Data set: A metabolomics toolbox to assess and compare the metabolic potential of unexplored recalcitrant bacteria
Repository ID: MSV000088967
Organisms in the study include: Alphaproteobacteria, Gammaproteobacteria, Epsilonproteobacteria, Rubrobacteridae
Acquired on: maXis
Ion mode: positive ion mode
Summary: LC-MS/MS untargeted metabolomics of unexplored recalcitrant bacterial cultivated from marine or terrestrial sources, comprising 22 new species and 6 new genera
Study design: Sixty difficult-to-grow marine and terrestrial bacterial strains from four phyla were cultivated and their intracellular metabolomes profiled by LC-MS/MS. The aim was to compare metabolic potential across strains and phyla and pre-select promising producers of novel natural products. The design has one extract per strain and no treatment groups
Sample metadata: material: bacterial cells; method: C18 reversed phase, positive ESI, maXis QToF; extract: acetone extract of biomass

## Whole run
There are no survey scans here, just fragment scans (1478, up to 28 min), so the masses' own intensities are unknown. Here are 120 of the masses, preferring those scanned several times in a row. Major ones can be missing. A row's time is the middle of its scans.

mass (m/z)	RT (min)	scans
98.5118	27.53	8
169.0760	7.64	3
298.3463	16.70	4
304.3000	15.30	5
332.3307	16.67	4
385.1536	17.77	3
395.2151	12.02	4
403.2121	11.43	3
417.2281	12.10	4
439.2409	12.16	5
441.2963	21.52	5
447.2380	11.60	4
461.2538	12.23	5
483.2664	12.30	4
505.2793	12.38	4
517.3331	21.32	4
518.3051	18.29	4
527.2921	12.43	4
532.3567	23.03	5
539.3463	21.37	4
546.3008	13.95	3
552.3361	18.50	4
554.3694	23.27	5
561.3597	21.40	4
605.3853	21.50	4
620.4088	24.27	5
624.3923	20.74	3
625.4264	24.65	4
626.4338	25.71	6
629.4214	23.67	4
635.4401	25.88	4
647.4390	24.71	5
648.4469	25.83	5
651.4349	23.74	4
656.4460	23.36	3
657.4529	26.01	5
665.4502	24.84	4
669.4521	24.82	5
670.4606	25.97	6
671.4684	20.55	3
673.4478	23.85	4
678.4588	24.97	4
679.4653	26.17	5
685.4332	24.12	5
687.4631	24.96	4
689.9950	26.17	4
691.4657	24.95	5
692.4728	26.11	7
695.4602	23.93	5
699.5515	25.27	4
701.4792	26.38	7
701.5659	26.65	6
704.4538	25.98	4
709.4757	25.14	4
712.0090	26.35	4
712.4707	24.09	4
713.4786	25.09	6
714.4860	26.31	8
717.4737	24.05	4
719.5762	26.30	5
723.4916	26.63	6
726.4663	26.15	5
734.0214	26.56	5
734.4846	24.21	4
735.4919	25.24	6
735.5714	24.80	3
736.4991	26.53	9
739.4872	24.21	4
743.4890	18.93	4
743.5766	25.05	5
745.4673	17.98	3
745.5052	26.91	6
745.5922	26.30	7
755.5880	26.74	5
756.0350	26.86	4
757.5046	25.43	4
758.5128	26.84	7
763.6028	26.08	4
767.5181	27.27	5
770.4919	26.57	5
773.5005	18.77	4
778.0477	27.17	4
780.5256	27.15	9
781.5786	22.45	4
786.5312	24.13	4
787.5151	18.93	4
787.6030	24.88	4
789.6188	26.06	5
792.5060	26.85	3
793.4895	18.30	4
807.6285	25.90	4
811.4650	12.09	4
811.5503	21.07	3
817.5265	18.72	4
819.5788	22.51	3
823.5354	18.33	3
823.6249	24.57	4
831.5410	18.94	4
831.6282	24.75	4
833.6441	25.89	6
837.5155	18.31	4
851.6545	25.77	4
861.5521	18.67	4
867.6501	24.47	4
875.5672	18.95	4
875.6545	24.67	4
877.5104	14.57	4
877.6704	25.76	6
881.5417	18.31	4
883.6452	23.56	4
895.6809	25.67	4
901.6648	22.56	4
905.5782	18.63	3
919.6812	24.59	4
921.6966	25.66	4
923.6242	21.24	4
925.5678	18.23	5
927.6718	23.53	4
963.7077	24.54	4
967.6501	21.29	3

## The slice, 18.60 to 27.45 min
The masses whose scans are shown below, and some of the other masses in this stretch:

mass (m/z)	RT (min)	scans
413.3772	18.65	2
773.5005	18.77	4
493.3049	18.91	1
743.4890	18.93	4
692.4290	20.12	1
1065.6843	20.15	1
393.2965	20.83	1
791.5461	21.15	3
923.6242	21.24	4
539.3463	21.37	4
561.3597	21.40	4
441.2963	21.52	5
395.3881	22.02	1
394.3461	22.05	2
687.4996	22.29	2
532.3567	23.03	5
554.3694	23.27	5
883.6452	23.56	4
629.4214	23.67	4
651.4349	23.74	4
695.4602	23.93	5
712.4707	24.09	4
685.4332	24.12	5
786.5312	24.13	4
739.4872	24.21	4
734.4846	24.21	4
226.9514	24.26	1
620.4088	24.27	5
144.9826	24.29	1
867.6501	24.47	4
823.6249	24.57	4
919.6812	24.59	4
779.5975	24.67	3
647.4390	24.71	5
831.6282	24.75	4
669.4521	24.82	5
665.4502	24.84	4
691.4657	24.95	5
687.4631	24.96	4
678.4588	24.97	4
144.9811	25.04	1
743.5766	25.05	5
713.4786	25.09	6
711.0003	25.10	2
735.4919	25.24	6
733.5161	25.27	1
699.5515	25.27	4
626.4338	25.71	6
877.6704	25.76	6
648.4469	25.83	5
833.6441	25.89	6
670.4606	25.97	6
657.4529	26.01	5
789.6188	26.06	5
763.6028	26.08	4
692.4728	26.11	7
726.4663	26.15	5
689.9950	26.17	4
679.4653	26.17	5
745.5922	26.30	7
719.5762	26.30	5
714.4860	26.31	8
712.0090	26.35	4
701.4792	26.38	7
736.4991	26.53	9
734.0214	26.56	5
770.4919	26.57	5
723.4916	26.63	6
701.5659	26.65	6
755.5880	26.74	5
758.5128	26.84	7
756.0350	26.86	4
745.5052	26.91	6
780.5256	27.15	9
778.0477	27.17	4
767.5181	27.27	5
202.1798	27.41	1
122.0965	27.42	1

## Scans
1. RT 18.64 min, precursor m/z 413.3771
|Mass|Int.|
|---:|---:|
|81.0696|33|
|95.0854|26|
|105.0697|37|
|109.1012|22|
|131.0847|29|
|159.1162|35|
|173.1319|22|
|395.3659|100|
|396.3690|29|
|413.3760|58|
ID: Ion formula C29H49O+; adduct and structure open. Estimated probability 1.00.
Peak formulas, by exact mass: m/z 81.0696 C6H9+ | m/z 95.0854 C7H11+ | m/z 105.0697 C8H9+ | m/z 109.1012 C8H13+ | m/z 131.0847 C10H11+ | m/z 159.1162 C12H15+ | m/z 173.1319 C13H17+ | m/z 395.3659 C29H47+ | m/z 413.3760 C29H49O+ (precursor)

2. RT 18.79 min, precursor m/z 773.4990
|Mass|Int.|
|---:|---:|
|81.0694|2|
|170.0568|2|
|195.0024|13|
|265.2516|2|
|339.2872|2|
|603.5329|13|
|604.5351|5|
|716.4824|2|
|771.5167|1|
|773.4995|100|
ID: Fragments with one fitting formula: 81.0694 C6H9+.

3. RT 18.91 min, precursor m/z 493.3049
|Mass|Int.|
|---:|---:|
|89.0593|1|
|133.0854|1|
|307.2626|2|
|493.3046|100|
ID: Best ion formula, uncertain: C30H41N2O4+. A better scan would help confirm this. Estimated probability 0.75.
Peak formulas, by exact mass: m/z 307.2626 C20H35O2+ | m/z 493.3046 C30H41N2O4+ (precursor)

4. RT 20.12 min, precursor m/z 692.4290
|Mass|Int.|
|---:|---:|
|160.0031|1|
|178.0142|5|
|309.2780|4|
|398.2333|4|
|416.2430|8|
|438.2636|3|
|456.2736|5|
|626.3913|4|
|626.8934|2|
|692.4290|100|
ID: Candidate ion formulas, none certain: C38H63NO8P+ 0.13.

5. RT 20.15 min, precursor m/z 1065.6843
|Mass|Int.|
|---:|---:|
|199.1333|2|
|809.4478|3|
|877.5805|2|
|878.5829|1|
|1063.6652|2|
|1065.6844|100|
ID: Best ion formula, uncertain: C60H98NaO14+. Estimated probability 0.64.
Peak formulas, by exact mass: m/z 199.1333 C11H19O3+ | m/z 809.4478 C44H66NaO12+ | m/z 878.5829 C51H83NaO10+• | m/z 1065.6844 C60H98NaO14+ (precursor)
Possible structures for C60H98O14 [M+Na]+ (probability): C=C1C(O)C2OC3(CCC(C=CC(C)C4CC(C)=CC5(OC(CC(C)(O)C(=O)O)CCC5OC(=O)CCCCCCCCCCCCCCC)O4)O3)CCC2OC1C(O)CC(C)C1OC2(CCCCO2)CCC1C, p=43% | C=C1C(O)C2OC3(CCC(C=CC(C)C4CC(C)=CC5(OC(CC(C)(O)C(=O)O)CCC5OC(=O)CCCCCCCCCCCCC(C)C)O4)O3)CCC2OC1C(O)CC(C)C1OC2(CCCCO2)CCC1C, p=4% | C=C1C(O)C2OC3(CCC(C=CC(C)C4CC(C)=CC5(OC(CC(C)(O)C(=O)O)CCC5OC(=O)CCCCCCCCCCCCC(C)C)O4)O3)CCC2OC1C(O)CC(C)C1CCCC2(OCCCC2C)O1, p=4% | C=C1C(O)C2OC3(CCC(C=CC(C)C4CC(C)=CC5(OC(CC(C)(O)C(=O)O)CCC5OC(=O)CCCCCCCCCCCCCCC)O4)O3)CCC2OC1C(O)CC(C)C1CCCC2(OCCCC2C)O1, p=3% | other, p=46%

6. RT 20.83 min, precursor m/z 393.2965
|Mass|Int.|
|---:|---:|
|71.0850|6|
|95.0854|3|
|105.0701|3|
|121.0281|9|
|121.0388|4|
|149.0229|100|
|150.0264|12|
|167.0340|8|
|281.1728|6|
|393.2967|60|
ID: Likely formula C22H42O4 ([M+Na]+, ion C22H42NaO4+).

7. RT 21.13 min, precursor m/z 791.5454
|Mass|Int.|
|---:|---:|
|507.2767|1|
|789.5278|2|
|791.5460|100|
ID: Best ion formula, uncertain: C40H80NaO13+. This ion alone may not settle the call.

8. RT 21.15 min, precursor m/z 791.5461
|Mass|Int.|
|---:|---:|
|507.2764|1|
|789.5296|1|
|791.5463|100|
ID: Best ion formula, uncertain: C40H80NaO13+. This ion alone may not settle the call.

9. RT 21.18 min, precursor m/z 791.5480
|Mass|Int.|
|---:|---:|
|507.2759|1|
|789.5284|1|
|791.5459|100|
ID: Best ion formula, uncertain: C40H80NaO13+. This ion alone may not settle the call.

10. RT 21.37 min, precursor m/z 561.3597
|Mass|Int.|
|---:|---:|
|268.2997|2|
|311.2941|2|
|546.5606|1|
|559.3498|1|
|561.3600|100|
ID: Best ion formula, uncertain: C37H45N4O+.

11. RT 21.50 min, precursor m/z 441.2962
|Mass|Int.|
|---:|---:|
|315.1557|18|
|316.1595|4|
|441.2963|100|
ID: [M+Na]+ of C26H42O4; probably Diisononyl phthalate, CC(C)CCCCCCOC(=O)c1ccccc1C(=O)OCCCCCCC(C)C or a near isomer. Estimated probability 0.74. Class: Benzene and substituted derivatives.
Peak formulas, by exact mass: m/z 315.1557 C17H24NaO4+ | m/z 441.2963 C26H42NaO4+ (precursor)

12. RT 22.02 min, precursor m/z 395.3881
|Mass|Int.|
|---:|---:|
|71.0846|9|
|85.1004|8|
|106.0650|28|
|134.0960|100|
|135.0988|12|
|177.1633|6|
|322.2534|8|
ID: Fragments with one fitting formula: 134.0960 C9H12N+, 106.0650 C7H8N+, 85.1004 C6H13+, 71.0846 C5H11+.

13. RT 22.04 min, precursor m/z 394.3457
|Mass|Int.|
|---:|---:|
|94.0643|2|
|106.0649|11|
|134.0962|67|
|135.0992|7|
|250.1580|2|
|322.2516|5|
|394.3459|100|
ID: [M+H]+ of C28H43N; best candidate, uncertain: DODPA, CC(C)(C)CC(C)(C)c1ccc(Nc2ccc(C(C)(C)CC(C)(C)C)cc2)cc1. Estimated probability 0.68. Class: Benzene and substituted derivatives.
Peak formulas, by exact mass: m/z 106.0649 C7H8N+ | m/z 134.0962 C9H12N+ | m/z 322.2516 C23H32N+ | m/z 394.3459 C28H44N+ (precursor)
Possible structures for C28H43N [M+H]+ (probability): DODPA, CC(C)(C)CC(C)(C)c1ccc(Nc2ccc(C(C)(C)CC(C)(C)C)cc2)cc1, p=68% | CCCCCC(C)(C)c1ccc(Nc2ccc(C(C)(C)CCCCC)cc2)cc1, p=12% | CCC(C)(C)C(C)(C)c1ccc(Nc2ccc(C(C)(C)C(C)(C)CC)cc2)cc1, p=4% | other, p=16%

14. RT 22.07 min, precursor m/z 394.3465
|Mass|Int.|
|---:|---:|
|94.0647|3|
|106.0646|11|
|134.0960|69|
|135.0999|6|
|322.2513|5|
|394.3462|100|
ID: [M+H]+ of C28H43N; best candidate, uncertain: DODPA, CC(C)(C)CC(C)(C)c1ccc(Nc2ccc(C(C)(C)CC(C)(C)C)cc2)cc1. Estimated probability 0.53. Class: Benzene and substituted derivatives.
Peak formulas, by exact mass: m/z 94.0647 C6H8N+ | m/z 106.0646 C7H8N+ | m/z 134.0960 C9H12N+ | m/z 322.2513 C23H32N+ | m/z 394.3462 C28H44N+ (precursor)
Possible structures for C28H43N [M+H]+ (probability): DODPA, CC(C)(C)CC(C)(C)c1ccc(Nc2ccc(C(C)(C)CC(C)(C)C)cc2)cc1, p=53% | CCCCCC(C)(C)c1ccc(Nc2ccc(C(C)(C)CCCCC)cc2)cc1, p=11% | CCCC(C)C(C)(C)c1ccc(Nc2ccc(C(C)(C)C(C)CCC)cc2)cc1, p=7% | CCC(C)(C)C(C)(C)c1ccc(Nc2ccc(C(C)(C)C(C)(C)CC)cc2)cc1, p=3% | other, p=26%

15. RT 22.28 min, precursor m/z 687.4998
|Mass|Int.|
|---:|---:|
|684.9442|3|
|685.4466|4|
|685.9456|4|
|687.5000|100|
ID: Likely inorganic or metal-containing ion. Estimated probability 0.80.

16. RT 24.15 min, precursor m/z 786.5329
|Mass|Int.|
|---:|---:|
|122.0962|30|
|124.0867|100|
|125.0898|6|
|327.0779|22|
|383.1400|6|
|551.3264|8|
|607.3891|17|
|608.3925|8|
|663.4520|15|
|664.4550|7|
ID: Fragments with one fitting formula: 124.0867 C6H10N3+, 122.0962 C8H12N+.

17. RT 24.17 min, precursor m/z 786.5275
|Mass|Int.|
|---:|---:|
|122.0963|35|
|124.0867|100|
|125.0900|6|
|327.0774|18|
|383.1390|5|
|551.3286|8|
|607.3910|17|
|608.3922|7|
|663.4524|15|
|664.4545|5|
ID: Fragments with one fitting formula: 124.0867 C6H10N3+, 122.0963 C8H12N+.

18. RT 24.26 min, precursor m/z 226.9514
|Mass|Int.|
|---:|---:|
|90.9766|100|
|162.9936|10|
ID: Likely salt cluster ion. Estimated probability 0.80.

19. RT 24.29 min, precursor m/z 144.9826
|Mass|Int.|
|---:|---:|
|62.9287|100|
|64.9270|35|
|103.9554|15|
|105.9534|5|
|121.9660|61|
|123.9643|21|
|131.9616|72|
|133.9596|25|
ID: Likely inorganic or metal-containing ion. Estimated probability 0.80.

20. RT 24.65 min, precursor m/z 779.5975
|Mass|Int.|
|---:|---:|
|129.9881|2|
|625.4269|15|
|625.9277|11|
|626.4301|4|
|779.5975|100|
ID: Best ion formula, uncertain: C44H84NaO9+. A better scan would help confirm this. Estimated probability 0.70.
Peak formulas, by exact mass: m/z 625.4269 C33H62NaO9+ | m/z 779.5975 C44H84NaO9+ (precursor)

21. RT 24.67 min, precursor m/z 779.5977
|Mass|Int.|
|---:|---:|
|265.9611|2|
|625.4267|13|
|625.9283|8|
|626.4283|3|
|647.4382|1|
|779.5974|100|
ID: Best ion formula, uncertain: C44H84NaO9+. A better scan would help confirm this.

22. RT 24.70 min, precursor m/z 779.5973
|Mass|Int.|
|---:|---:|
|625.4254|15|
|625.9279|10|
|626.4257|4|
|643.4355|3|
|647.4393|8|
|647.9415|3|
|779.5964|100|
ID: Best ion formula, uncertain: C44H84NaO9+. A better scan would help confirm this.

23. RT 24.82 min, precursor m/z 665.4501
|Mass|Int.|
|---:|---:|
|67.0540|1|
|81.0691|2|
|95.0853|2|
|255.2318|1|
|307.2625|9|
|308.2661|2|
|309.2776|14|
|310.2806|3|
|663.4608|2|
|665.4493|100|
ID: Fragments with one fitting formula: 95.0853 C7H11+, 67.0540 C5H7+.

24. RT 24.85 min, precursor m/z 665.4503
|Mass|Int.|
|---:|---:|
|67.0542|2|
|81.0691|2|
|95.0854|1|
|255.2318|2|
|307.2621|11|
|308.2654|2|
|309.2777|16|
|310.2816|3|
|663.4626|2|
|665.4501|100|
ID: Fragments with one fitting formula: 95.0854 C7H11+, 67.0542 C5H7+.

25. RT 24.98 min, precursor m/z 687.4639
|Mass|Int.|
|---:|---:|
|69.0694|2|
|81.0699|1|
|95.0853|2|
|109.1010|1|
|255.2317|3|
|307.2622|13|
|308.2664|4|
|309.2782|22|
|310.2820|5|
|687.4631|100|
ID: Fragments with one fitting formula: 109.1010 C8H13+, 95.0853 C7H11+, 81.0699 C6H9+, 69.0694 C5H9+.

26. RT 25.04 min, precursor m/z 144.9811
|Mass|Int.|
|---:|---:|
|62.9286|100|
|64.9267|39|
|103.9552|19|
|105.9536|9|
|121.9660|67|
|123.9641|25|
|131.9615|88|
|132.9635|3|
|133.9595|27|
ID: Likely inorganic or metal-containing ion. Estimated probability 0.80.

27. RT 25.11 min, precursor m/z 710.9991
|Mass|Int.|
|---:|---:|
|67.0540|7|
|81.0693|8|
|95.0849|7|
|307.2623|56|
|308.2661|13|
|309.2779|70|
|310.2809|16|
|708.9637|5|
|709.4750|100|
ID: Fragments with one fitting formula: 95.0849 C7H11+, 81.0693 C6H9+, 67.0540 C5H7+.

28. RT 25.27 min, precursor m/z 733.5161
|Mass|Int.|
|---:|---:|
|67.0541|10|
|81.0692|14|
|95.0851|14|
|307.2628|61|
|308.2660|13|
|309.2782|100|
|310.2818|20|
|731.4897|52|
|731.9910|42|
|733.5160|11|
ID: Fragments with one fitting formula: 95.0851 C7H11+, 67.0541 C5H7+.

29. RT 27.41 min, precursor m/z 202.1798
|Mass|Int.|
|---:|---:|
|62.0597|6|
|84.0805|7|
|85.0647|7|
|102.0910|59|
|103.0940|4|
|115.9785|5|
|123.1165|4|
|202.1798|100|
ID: Level 2: 4-Hydroxy-1-(2-hydroxyethyl)-2,2,6,6-tetramethylpiperidine | C11H23NO2 | [M+H]+ | CC1(C)CC(O)CC(C)(C)N1CCO.
Peak formulas, by exact mass: m/z 62.0597 C2H8NO+ | m/z 84.0805 C5H10N+ tetrahydropyridinium (piperidine type) | m/z 85.0647 C5H9O+ | m/z 102.0910 C5H12NO+ | m/z 123.1165 C9H15+ | m/z 202.1798 C11H24NO2+ (precursor)

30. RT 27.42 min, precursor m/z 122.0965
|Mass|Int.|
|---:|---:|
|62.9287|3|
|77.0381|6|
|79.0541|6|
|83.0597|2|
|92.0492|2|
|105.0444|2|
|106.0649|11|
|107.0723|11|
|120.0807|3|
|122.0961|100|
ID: Likely formula C8H11N ([M+H]+, ion C8H12N+). Estimated probability 0.88. Class: Pyridines and derivatives.
Peak formulas, by exact mass: m/z 77.0381 C6H5+ | m/z 79.0541 C6H7+ | m/z 92.0492 C6H6N+ | m/z 106.0649 C7H8N+ | m/z 107.0723 C7H9N+• | m/z 122.0961 C8H12N+ (precursor)
Possible structures for C8H11N [M+H]+ (probability): 2,4,6-Trimethylpyridine, Cc1cc(C)nc(C)c1, p=22% | 2,3,6-trimethylpyridine, Cc1ccc(C)c(C)n1, p=4% | 2,4,5-trimethylpyridine, Cc1cc(C)c(C)cn1, p=3% | other, p=71%

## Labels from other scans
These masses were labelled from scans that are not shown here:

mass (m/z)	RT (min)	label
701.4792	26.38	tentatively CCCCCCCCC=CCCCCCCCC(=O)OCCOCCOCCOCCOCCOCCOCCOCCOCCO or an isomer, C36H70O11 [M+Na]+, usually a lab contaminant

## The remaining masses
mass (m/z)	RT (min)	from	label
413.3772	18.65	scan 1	C29H49O+
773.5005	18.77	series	probably a PEG-type polymer or detergent, one of a series with steps of C2H4O
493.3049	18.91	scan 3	tentatively C30H41N2O4+
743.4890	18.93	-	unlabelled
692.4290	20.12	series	probably a PEG-type polymer or detergent, one of a series with steps of C2H4O
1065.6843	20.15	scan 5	tentatively C60H98NaO14+, in a PEG-type series, so probably a contaminant
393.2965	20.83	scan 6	probably C22H42O4 [M+Na]+
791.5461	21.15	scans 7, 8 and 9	tentatively C40H80NaO13+
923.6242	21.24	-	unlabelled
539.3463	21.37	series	probably a PEG-type polymer or detergent, one of a series with steps of C2H4O
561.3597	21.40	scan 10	tentatively C37H45N4O+
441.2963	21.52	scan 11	likely Diisononyl phthalate or an isomer, C26H42O4 [M+Na]+, usually a lab contaminant
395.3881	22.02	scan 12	unlabelled
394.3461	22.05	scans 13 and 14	tentatively DODPA, C28H43N [M+H]+, usually a lab contaminant
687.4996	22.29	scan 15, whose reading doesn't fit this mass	unlabelled
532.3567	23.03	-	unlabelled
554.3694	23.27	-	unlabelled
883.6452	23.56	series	probably a PEG-type polymer or detergent, one of a series with steps of C2H4O
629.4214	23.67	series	probably a PEG-type polymer or detergent, one of a series with steps of C2H4O
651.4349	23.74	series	probably a PEG-type polymer or detergent, one of a series with steps of C2H4O
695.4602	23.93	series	probably a PEG-type polymer or detergent, one of a series with steps of C2H4O
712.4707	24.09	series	probably a PEG-type polymer or detergent, one of a series with steps of C2H4O
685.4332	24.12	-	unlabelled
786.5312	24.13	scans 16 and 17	unlabelled
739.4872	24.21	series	probably a PEG-type polymer or detergent, one of a series with steps of C2H4O
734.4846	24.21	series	probably a PEG-type polymer or detergent, one of a series with steps of C2H4O
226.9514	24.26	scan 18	probably a salt cluster ion
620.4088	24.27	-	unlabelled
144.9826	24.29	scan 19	probably an inorganic or metal-containing ion
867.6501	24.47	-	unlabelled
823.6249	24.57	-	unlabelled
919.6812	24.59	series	probably a PEG-type polymer or detergent, one of a series with steps of C2H4O
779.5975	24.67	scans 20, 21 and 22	tentatively C44H84NaO9+
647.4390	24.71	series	probably a PEG-type polymer or detergent, one of a series with steps of C2H4O
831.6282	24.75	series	probably a PEG-type polymer or detergent, one of a series with steps of C2H4O
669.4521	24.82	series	probably a PEG-type polymer or detergent, one of a series with steps of C2H4O
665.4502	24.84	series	probably a PEG-type polymer or detergent, one of a series with steps of C2H4O
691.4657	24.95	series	probably a PEG-type polymer or detergent, one of a series with steps of C2H4O
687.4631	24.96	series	probably a PEG-type polymer or detergent, one of a series with steps of C2H4O
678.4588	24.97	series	probably a PEG-type polymer or detergent, one of a series with steps of C2H4O
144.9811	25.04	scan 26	probably an inorganic or metal-containing ion
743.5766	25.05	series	probably a PEG-type polymer or detergent, one of a series with steps of C2H4O
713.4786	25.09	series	probably a PEG-type polymer or detergent, one of a series with steps of C2H4O
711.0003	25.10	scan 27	unlabelled
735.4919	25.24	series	probably a PEG-type polymer or detergent, one of a series with steps of C2H4O
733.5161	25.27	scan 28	unlabelled
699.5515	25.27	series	probably a PEG-type polymer or detergent, one of a series with steps of C2H4O
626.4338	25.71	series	probably a PEG-type polymer or detergent, one of a series with steps of C2H4O
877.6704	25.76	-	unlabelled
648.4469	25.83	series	probably a PEG-type polymer or detergent, one of a series with steps of C2H4O
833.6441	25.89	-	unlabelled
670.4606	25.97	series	probably a PEG-type polymer or detergent, one of a series with steps of C2H4O
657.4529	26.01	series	probably a PEG-type polymer or detergent, one of a series with steps of C2H4O
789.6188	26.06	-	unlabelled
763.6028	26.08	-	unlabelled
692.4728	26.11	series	probably a PEG-type polymer or detergent, one of a series with steps of C2H4O
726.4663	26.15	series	probably a PEG-type polymer or detergent, one of a series with steps of C2H4O
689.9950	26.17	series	probably a PEG-type polymer or detergent, one of a series with steps of C2H4O
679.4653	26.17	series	probably a PEG-type polymer or detergent, one of a series with steps of C2H4O
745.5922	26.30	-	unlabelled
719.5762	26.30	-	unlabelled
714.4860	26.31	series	probably a PEG-type polymer or detergent, one of a series with steps of C2H4O
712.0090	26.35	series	probably a PEG-type polymer or detergent, one of a series with steps of C2H4O
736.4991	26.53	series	probably a PEG-type polymer or detergent, one of a series with steps of C2H4O
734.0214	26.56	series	probably a PEG-type polymer or detergent, one of a series with steps of C2H4O
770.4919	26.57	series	probably a PEG-type polymer or detergent, one of a series with steps of C2H4O
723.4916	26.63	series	probably a PEG-type polymer or detergent, one of a series with steps of C2H4O
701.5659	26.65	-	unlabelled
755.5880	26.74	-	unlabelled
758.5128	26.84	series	probably a PEG-type polymer or detergent, one of a series with steps of C2H4O
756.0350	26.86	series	probably a PEG-type polymer or detergent, one of a series with steps of C2H4O
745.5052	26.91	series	probably a PEG-type polymer or detergent, one of a series with steps of C2H4O
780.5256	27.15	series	probably a PEG-type polymer or detergent, one of a series with steps of C2H4O
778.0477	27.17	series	probably a PEG-type polymer or detergent, one of a series with steps of C2H4O
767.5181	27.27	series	probably a PEG-type polymer or detergent, one of a series with steps of C2H4O
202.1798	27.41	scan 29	putatively 4-Hydroxy-1-(2-hydroxyethyl)-2,2,6,6-tetramethylpiperidine, C11H23NO2 [M+H]+, usually a lab contaminant
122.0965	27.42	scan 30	probably C8H11N [M+H]+